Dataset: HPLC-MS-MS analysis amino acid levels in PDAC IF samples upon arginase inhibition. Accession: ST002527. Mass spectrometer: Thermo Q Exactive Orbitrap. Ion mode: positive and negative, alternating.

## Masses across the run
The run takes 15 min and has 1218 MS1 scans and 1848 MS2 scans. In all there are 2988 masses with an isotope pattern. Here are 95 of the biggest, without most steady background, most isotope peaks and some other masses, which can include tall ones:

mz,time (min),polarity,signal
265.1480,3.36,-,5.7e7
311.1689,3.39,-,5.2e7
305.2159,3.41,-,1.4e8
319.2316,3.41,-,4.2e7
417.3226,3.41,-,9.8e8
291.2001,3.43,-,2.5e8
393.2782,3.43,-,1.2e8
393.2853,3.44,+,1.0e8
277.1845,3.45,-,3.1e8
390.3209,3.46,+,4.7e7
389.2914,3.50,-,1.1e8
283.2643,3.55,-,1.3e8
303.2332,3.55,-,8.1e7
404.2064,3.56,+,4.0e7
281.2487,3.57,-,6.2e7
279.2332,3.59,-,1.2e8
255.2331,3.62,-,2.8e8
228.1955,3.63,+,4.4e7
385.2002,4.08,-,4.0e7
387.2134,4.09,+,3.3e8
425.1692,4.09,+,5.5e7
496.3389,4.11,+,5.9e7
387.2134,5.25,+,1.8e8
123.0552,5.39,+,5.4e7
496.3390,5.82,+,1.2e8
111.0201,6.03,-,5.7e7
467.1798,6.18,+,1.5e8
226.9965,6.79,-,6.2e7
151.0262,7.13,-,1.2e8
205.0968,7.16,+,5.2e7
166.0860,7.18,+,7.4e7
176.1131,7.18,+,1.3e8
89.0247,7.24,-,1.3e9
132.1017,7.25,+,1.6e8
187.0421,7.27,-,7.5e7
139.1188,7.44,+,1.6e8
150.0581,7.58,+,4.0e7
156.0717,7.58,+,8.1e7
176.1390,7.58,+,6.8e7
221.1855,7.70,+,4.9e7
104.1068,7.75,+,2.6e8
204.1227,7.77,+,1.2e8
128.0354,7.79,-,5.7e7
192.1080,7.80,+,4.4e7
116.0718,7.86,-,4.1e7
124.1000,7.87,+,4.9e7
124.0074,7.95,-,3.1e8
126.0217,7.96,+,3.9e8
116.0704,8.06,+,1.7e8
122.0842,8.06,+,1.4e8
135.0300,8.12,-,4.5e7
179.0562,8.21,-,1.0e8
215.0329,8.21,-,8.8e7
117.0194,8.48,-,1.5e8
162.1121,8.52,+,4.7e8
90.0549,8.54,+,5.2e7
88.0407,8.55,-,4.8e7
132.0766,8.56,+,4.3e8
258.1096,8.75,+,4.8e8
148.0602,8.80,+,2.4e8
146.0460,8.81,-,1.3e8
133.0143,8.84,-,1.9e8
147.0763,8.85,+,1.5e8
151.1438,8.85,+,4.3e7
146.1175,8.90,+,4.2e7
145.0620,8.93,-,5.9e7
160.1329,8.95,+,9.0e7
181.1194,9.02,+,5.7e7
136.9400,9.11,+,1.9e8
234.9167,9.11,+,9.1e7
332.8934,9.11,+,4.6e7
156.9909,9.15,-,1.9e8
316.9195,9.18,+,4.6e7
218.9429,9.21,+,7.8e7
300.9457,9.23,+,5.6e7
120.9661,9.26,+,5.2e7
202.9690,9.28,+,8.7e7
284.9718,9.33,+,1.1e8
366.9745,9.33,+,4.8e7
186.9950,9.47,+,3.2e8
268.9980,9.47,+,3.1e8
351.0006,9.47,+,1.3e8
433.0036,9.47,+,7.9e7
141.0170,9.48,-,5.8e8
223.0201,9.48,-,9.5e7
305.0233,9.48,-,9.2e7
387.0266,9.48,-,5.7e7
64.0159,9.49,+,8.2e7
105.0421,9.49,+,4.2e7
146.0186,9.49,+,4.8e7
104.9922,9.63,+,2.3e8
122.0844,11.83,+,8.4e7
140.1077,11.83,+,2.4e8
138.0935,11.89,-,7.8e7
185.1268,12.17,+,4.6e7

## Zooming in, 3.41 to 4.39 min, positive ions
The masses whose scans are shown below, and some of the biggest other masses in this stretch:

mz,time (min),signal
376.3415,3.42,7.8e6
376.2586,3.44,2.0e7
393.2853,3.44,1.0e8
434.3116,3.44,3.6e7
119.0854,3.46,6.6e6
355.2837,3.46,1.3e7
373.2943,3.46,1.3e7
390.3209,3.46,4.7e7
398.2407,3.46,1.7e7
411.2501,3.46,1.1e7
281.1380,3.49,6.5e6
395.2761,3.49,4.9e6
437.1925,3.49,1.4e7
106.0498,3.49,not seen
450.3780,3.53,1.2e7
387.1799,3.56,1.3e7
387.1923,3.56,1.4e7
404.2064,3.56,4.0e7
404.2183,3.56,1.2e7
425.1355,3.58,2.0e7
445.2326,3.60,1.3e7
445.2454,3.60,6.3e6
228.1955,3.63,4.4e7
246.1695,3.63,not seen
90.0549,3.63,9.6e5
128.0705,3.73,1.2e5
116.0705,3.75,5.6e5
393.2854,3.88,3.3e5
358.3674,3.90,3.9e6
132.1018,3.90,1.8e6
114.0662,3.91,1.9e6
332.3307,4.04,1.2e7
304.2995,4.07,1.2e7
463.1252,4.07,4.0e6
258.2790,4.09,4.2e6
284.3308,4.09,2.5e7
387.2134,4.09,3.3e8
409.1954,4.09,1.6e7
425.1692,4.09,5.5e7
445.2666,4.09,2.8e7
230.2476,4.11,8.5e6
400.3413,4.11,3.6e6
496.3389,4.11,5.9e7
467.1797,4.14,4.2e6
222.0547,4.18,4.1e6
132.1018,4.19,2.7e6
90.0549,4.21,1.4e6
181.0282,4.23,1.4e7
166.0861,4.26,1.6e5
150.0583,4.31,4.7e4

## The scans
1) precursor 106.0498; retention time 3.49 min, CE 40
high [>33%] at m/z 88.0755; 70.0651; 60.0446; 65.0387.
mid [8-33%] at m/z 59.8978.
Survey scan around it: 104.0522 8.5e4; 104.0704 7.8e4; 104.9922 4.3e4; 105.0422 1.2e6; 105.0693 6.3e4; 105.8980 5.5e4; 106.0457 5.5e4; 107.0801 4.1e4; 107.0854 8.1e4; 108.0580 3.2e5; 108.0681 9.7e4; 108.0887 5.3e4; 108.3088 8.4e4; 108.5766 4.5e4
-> Likely formula C3H7NO3 ([M+H]+, ion C3H8NO3+). Much of the strong signal is not assigned to this ion.

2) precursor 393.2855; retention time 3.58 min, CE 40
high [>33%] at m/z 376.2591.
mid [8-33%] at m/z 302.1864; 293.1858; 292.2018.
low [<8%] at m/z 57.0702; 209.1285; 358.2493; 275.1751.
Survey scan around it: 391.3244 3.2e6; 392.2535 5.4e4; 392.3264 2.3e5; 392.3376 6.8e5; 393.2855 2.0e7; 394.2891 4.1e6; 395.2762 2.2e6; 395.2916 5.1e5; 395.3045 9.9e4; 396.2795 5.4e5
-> [M+NH4]+ of C21H33N3O3; best candidate, uncertain: CC(C)(C)C(=O)Nc1cc(NC(=O)C(C)(C)C)cc(NC(=O)C(C)(C)C)c1. (p = 0.65). Class: Benzene and substituted derivatives.
Chance of each structure for C21H33N3O3 [M+NH4]+: CC(C)(C)C(=O)Nc1cc(NC(=O)C(C)(C)C)cc(NC(=O)C(C)(C)C)c1: 0.65; N-[3,5-bis(2-methylbutanoylamino)phenyl]-2-methylbutanamide, CCC(C)C(=O)Nc1cc(NC(=O)C(C)CC)cc(NC(=O)C(C)CC)c1: 0.05; none of these: 0.30
Peak assignments: m/z 376.2591 C21H34N3O3+ loss of NH3; m/z 293.1858 C16H25N2O3+; m/z 292.2018 C16H26N3O2+; m/z 209.1285 C11H17N2O2+; m/z 57.0702 C4H9+

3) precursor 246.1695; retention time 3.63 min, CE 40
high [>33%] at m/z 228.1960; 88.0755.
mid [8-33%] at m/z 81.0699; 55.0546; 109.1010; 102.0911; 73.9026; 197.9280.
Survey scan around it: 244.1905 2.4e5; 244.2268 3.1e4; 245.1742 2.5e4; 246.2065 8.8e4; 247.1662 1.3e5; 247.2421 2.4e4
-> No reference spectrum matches. No formula scored well. Low-mass fragments fit 109.1010 C8H13+, 102.0911 C5H12NO+, 88.0755 C4H10NO+, 81.0699 C6H9+, 55.0546 C4H7+.

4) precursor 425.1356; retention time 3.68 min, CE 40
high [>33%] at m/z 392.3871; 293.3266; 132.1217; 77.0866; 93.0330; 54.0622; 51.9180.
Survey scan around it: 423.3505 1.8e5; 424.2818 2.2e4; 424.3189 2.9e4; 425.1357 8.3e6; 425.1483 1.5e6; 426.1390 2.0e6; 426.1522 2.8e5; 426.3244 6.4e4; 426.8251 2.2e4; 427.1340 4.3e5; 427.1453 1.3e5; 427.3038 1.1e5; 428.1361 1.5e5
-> Ion formula C22H26KO6+; adduct and structure open. Another ion of the same compound would help confirm this. Much of the strong signal is not assigned to this ion.

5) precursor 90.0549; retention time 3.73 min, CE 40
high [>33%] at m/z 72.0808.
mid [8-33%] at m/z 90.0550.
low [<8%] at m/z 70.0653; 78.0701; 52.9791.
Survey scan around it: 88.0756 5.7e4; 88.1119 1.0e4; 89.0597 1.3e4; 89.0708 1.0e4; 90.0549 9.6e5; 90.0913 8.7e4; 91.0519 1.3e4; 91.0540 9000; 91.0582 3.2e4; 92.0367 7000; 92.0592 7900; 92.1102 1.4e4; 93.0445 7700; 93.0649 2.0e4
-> Ion formula C3H8NO2+; adduct and structure open. Much of the strong signal is not assigned to this ion.

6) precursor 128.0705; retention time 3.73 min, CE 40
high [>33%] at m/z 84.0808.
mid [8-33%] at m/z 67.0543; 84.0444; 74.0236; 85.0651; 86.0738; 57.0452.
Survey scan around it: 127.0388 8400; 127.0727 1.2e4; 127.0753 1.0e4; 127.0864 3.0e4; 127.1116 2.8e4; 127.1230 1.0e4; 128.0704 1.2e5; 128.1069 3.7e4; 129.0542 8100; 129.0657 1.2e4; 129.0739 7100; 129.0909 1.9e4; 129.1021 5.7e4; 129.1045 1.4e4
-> Tentative composition C6H10NO2+. (p = 0.78).
Peak assignments: m/z 85.0651 C5H9O+ loss of HNCO; m/z 84.0808 C5H10N+ loss of CO2; m/z 84.0444 C4H6NO+ loss of C2H4O; m/z 74.0236 C2H4NO2+ loss of C4H6; m/z 67.0543 C5H7+ loss of CH3NO2

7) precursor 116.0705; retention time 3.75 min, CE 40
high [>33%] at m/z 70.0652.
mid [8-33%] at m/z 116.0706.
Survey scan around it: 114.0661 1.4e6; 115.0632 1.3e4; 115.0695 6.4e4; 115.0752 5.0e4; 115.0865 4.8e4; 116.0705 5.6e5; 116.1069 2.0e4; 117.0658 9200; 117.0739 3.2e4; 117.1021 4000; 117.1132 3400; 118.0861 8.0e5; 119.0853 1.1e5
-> [M+H]+ of C5H9NO2; best candidate, uncertain: Proline, O=C(O)C1CCCN1. (p = 0.59). Class: Carboxylic acids and derivatives.
Chance of each structure for C5H9NO2 [M+H]+: Proline, O=C(O)C1CCCN1: 0.59; none of these: 0.41
Peak assignments: m/z 116.0706 precursor; m/z 70.0652 C4H8N+ loss of CH2O2

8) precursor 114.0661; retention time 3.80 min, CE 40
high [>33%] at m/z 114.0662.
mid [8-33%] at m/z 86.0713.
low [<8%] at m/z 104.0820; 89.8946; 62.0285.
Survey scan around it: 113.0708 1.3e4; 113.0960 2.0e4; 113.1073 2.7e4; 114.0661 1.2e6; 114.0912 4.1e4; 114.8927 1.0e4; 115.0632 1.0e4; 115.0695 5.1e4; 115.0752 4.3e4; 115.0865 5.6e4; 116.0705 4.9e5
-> Likely formula C4H7N3O ([M+H]+, ion C4H8N3O+). (p = 0.89).
Chance of each structure for C4H7N3O [M+H]+: Creatinine, Cn1cc(O)nc1N: 0.12; none of these: 0.88
Peak assignments: m/z 114.0662 precursor; m/z 86.0713 C3H8N3+ loss of CO

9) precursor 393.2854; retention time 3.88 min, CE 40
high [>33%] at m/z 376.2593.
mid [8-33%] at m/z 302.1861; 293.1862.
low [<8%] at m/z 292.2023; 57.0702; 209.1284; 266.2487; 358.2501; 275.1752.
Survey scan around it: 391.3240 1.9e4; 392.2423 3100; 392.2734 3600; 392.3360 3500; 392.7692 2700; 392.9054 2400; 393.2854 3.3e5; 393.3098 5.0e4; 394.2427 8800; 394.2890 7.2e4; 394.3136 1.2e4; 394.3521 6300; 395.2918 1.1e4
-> [M+NH4]+ of C21H33N3O3; best candidate, uncertain: CC(C)(C)C(=O)Nc1cc(NC(=O)C(C)(C)C)cc(NC(=O)C(C)(C)C)c1. (p = 0.65). Class: Benzene and substituted derivatives.
Chance of each structure for C21H33N3O3 [M+NH4]+: CC(C)(C)C(=O)Nc1cc(NC(=O)C(C)(C)C)cc(NC(=O)C(C)(C)C)c1: 0.65; N-[3,5-bis(2-methylbutanoylamino)phenyl]-2-methylbutanamide, CCC(C)C(=O)Nc1cc(NC(=O)C(C)CC)cc(NC(=O)C(C)CC)c1: 0.05; none of these: 0.30
Peak assignments: m/z 376.2593 C21H34N3O3+ loss of NH3; m/z 293.1862 C16H25N2O3+; m/z 292.2023 C16H26N3O2+; m/z 266.2487 C17H32NO+; m/z 209.1284 C11H17N2O2+; m/z 57.0702 C4H9+

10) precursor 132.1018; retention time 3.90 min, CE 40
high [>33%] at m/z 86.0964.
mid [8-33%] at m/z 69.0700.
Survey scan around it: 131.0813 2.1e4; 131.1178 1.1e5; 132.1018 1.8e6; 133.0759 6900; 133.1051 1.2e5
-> Tentatively Isoleucine, CCC(C)C(N)C(=O)O or a related isomer (C6H13NO2, [M+H]+). (p = 0.53). Class: Carboxylic acids and derivatives.
Chance of each structure for C6H13NO2 [M+H]+: Isoleucine, CCC(C)C(N)C(=O)O: 0.32; Leucine, CC(C)CC(N)C(=O)O: 0.09; Norleucine, CCCCC(N)C(=O)O: 0.03; none of these: 0.56
Peak assignments: m/z 86.0964 C5H12N+ loss of CH2O2; m/z 69.0700 C5H9+ loss of CH5NO2

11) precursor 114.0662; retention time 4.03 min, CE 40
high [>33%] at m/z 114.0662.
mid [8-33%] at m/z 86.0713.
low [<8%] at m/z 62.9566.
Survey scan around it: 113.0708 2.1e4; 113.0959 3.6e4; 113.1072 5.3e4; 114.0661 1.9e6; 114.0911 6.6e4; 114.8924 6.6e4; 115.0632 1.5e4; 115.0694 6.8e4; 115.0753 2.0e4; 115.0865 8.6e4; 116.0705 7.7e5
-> Likely formula C4H7N3O ([M+H]+, ion C4H8N3O+). A better scan would help confirm this. (p = 0.79).
Chance of each structure for C4H7N3O [M+H]+: Creatinine, CN1CC(=O)NC1=N: 0.25; none of these: 0.75
Peak assignments: m/z 114.0662 precursor; m/z 86.0713 C3H8N3+ loss of CO

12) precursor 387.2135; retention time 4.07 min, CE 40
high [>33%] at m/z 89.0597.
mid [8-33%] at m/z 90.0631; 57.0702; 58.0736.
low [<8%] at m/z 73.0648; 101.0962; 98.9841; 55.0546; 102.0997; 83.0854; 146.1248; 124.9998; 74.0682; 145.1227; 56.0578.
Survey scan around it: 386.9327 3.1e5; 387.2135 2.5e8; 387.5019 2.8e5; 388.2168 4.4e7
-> [M+H]+ of C16H35O8P; best candidate, uncertain: bis[2-(2-butoxyethoxy)ethyl] hydrogen phosphate, CCCCOCCOCCOP(=O)(O)OCCOCCOCCCC. (p = 0.70).
Chance of each structure for C16H35O8P [M+H]+: bis[2-(2-butoxyethoxy)ethyl] hydrogen phosphate, CCCCOCCOCCOP(=O)(O)OCCOCCOCCCC: 0.70; none of these: 0.30
Peak assignments: m/z 101.0962 C6H13O+; m/z 98.9841 H4O4P+; m/z 89.0597 C4H9O2+; m/z 73.0648 C4H9O+; m/z 57.0702 C4H9+; m/z 55.0546 C4H7+

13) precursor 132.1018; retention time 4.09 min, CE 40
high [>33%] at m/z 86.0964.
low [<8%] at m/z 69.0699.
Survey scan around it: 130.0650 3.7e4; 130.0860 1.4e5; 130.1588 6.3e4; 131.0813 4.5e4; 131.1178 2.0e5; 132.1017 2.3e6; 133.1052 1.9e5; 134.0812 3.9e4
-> Tentatively Isoleucine, CCC(C)C(N)C(=O)O or a related isomer (C6H13NO2, [M+H]+). (p = 0.53).
Chance of each structure for C6H13NO2 [M+H]+: Isoleucine, CCC(C)C(N)C(=O)O: 0.32; Leucine, CC(C)CC(N)C(=O)O: 0.09; Norleucine, CCCCC(N)C(=O)O: 0.03; none of these: 0.56
Peak assignments: m/z 86.0964 C5H12N+ loss of CH2O2; m/z 69.0699 C5H9+ loss of CH5NO2

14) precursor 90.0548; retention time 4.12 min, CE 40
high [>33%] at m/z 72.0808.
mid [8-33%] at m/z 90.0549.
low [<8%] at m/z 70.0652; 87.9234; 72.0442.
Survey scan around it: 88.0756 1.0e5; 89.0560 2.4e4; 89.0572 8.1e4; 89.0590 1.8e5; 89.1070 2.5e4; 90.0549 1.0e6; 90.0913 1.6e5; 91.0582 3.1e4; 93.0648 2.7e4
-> Ion formula C3H8NO2+; adduct and structure open. Much of the strong signal is not assigned to this ion.

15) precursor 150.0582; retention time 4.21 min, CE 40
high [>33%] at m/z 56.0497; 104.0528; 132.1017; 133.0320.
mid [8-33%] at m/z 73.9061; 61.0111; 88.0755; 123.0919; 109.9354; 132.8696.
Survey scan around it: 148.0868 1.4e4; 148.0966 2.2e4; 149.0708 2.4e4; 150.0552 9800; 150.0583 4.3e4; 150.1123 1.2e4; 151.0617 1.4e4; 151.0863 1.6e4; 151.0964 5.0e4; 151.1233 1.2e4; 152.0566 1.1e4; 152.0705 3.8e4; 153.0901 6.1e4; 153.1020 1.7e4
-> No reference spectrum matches. No formula scored well. Neutral losses: NH3 to 133.0320, CH2O2 to 104.0528. Low-mass fragments fit 88.0755 C4H10NO+, 56.0497 C3H6N+.

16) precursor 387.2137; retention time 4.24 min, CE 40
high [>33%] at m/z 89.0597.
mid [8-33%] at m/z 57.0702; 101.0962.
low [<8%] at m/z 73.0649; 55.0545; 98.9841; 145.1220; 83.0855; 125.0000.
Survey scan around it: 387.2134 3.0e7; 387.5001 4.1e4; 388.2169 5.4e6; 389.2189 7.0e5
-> [M+H]+ of C16H35O8P; best candidate, uncertain: bis[2-(2-butoxyethoxy)ethyl] hydrogen phosphate, CCCCOCCOCCOP(=O)(O)OCCOCCOCCCC. (p = 0.70).
Chance of each structure for C16H35O8P [M+H]+: bis[2-(2-butoxyethoxy)ethyl] hydrogen phosphate, CCCCOCCOCCOP(=O)(O)OCCOCCOCCCC: 0.70; none of these: 0.30
Peak assignments: m/z 101.0962 C6H13O+; m/z 98.9841 H4O4P+; m/z 89.0597 C4H9O2+; m/z 73.0649 C4H9O+; m/z 57.0702 C4H9+; m/z 55.0545 C4H7+

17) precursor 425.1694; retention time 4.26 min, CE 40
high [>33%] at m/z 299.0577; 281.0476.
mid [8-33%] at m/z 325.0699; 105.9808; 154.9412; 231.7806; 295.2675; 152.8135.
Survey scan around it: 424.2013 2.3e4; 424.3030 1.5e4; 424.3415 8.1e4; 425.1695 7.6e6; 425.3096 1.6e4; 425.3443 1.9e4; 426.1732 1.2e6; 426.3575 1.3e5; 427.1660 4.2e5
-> Appears at about the same time as scan 12, and together they fit one molecule, C16H35O8P, as [M+H]+ there and [M+K]+ here. Going by this scan only: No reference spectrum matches. Formula candidates: C15H29N4O8S+, score 0.25.

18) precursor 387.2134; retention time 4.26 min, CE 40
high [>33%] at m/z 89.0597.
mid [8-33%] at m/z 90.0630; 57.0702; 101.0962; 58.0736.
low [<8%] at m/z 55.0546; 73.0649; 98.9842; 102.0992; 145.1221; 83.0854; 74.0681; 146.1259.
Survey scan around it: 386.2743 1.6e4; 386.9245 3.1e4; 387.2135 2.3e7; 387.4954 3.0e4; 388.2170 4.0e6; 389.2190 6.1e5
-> [M+H]+ of C16H35O8P; best candidate, uncertain: bis[2-(2-butoxyethoxy)ethyl] hydrogen phosphate, CCCCOCCOCCOP(=O)(O)OCCOCCOCCCC. (p = 0.70). Class: Organic phosphoric acids and derivatives.
Chance of each structure for C16H35O8P [M+H]+: bis[2-(2-butoxyethoxy)ethyl] hydrogen phosphate, CCCCOCCOCCOP(=O)(O)OCCOCCOCCCC: 0.70; none of these: 0.30
Peak assignments: m/z 101.0962 C6H13O+; m/z 98.9842 H4O4P+; m/z 89.0597 C4H9O2+; m/z 73.0649 C4H9O+; m/z 57.0702 C4H9+; m/z 55.0546 C4H7+

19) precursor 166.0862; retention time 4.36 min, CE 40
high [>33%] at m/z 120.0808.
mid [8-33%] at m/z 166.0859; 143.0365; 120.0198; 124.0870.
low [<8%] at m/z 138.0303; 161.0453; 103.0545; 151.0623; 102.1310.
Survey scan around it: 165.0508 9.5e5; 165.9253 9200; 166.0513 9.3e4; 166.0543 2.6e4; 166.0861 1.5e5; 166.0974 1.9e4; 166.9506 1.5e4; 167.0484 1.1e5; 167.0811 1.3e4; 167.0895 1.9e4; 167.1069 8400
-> [M+H]+ of C9H11NO2, probably Phenylalanine, NC(Cc1ccccc1)C(=O)O. (p = 0.70).
Chance of each structure for C9H11NO2 [M+H]+: Phenylalanine, NC(Cc1ccccc1)C(=O)O: 0.70; none of these: 0.30
Peak assignments: m/z 166.0859 precursor; m/z 120.0808 C8H10N+ phenylalanine immonium; m/z 120.0198 C7H4O2+•

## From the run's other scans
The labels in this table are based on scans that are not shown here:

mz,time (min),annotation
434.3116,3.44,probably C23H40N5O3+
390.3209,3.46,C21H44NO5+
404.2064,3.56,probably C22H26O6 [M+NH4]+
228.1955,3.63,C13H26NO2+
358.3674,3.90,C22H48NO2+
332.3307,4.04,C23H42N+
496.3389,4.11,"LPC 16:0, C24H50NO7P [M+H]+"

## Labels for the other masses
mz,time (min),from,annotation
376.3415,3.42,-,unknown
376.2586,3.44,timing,"probably [M+H]+ of the molecule that gives 393.2853 (C21H33N3O3), usually a lab contaminant"
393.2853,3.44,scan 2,"tentatively CC(C)(C)C(=O)Nc1cc(NC(=O)C(C)(C)C)cc(NC(=O)C(C)(C)C)c1, C21H33N3O3 [M+NH4]+, usually a lab contaminant"
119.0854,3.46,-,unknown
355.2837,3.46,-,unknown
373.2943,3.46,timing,probably [M+H]+ of the molecule that gives 390.3209 (C21H40O5)
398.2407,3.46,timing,"probably [M+Na]+ of the molecule that gives 393.2853 (C21H33N3O3), usually a lab contaminant"
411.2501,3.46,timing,probably [M+K]+ of the molecule that gives 390.3209 (C21H40O5)
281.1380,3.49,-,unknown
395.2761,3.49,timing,probably [M+Na]+ of the molecule that gives 390.3209 (C21H40O5)
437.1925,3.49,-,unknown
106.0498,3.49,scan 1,"probably C3H7NO3 [M+H]+ (the spectrum may be mixed) (not in the survey scan, so doubtful)"
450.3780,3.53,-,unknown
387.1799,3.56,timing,probably [M+H]+ of the molecule that gives 404.2064 (C22H26O6)
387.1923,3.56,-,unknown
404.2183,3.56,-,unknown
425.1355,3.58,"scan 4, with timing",probably [M+K]+ of the molecule that gives 404.2064 (C22H26O6)
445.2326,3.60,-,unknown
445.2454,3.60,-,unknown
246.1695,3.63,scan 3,unknown
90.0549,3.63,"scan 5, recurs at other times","probably C3H8NO2+ (the spectrum may be mixed) (perhaps background, or a peak's tail)"
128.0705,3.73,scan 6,tentatively C6H10NO2+
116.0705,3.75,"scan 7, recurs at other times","tentatively Proline, C5H9NO2 [M+H]+ (perhaps background, or a peak's tail)"
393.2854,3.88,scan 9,"tentatively CC(C)(C)C(=O)Nc1cc(NC(=O)C(C)(C)C)cc(NC(=O)C(C)(C)C)c1, C21H33N3O3 [M+NH4]+, usually a lab contaminant"
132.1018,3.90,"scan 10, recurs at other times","tentatively Isoleucine or an isomer, C6H13NO2 [M+H]+ (perhaps background, or a peak's tail)"
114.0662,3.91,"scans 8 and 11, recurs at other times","probably C4H7N3O [M+H]+ (perhaps background, or a peak's tail)"
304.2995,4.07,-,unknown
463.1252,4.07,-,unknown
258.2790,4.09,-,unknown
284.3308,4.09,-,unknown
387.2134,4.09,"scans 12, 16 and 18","tentatively bis[2-(2-butoxyethoxy)ethyl] hydrogen phosphate, C16H35O8P [M+H]+, usually a lab contaminant"
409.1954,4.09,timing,"probably [M+Na]+ of the molecule that gives 387.2134 (C16H35O8P), usually a lab contaminant"
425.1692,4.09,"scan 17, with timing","probably [M+K]+ of the molecule that gives 387.2134 (C16H35O8P), usually a lab contaminant"
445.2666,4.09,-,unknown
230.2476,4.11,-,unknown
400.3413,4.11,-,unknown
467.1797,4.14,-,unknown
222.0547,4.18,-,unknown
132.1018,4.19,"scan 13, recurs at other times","tentatively Isoleucine or an isomer, C6H13NO2 [M+H]+ (perhaps background, or a peak's tail)"
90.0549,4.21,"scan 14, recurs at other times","probably C3H8NO2+ (the spectrum may be mixed) (perhaps background, or a peak's tail)"
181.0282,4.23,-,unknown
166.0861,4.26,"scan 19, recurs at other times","likely Phenylalanine, C9H11NO2 [M+H]+ (perhaps background, or a peak's tail)"
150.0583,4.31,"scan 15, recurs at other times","unknown (perhaps background, or a peak's tail)"

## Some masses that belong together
- At 3.44 min, 3 masses probably come from one molecule, tentatively CC(C)(C)C(=O)Nc1cc(NC(=O)C(C)(C)C)cc(NC(=O)C(C)(C)C)c1 (C21H33N3O3), usually a lab contaminant: 393.2853 [M+NH4]+, 376.2586 [M+H]+ and 398.2407 [M+Na]+.
- At 3.46 min, 4 masses probably come from one molecule, C21H40O5: 390.3209 [M+NH4]+, 373.2943 [M+H]+, 395.2761 [M+Na]+ and 411.2501 [M+K]+.
- At 3.56 min, 3 masses probably come from one molecule, C22H26O6: 404.2064 [M+NH4]+, 387.1799 [M+H]+ and 425.1355 [M+K]+.
- At 4.09 min, 3 masses probably come from one molecule, tentatively bis[2-(2-butoxyethoxy)ethyl] hydrogen phosphate (C16H35O8P), usually a lab contaminant: 387.2134 [M+H]+, 409.1954 [M+Na]+ and 425.1692 [M+K]+.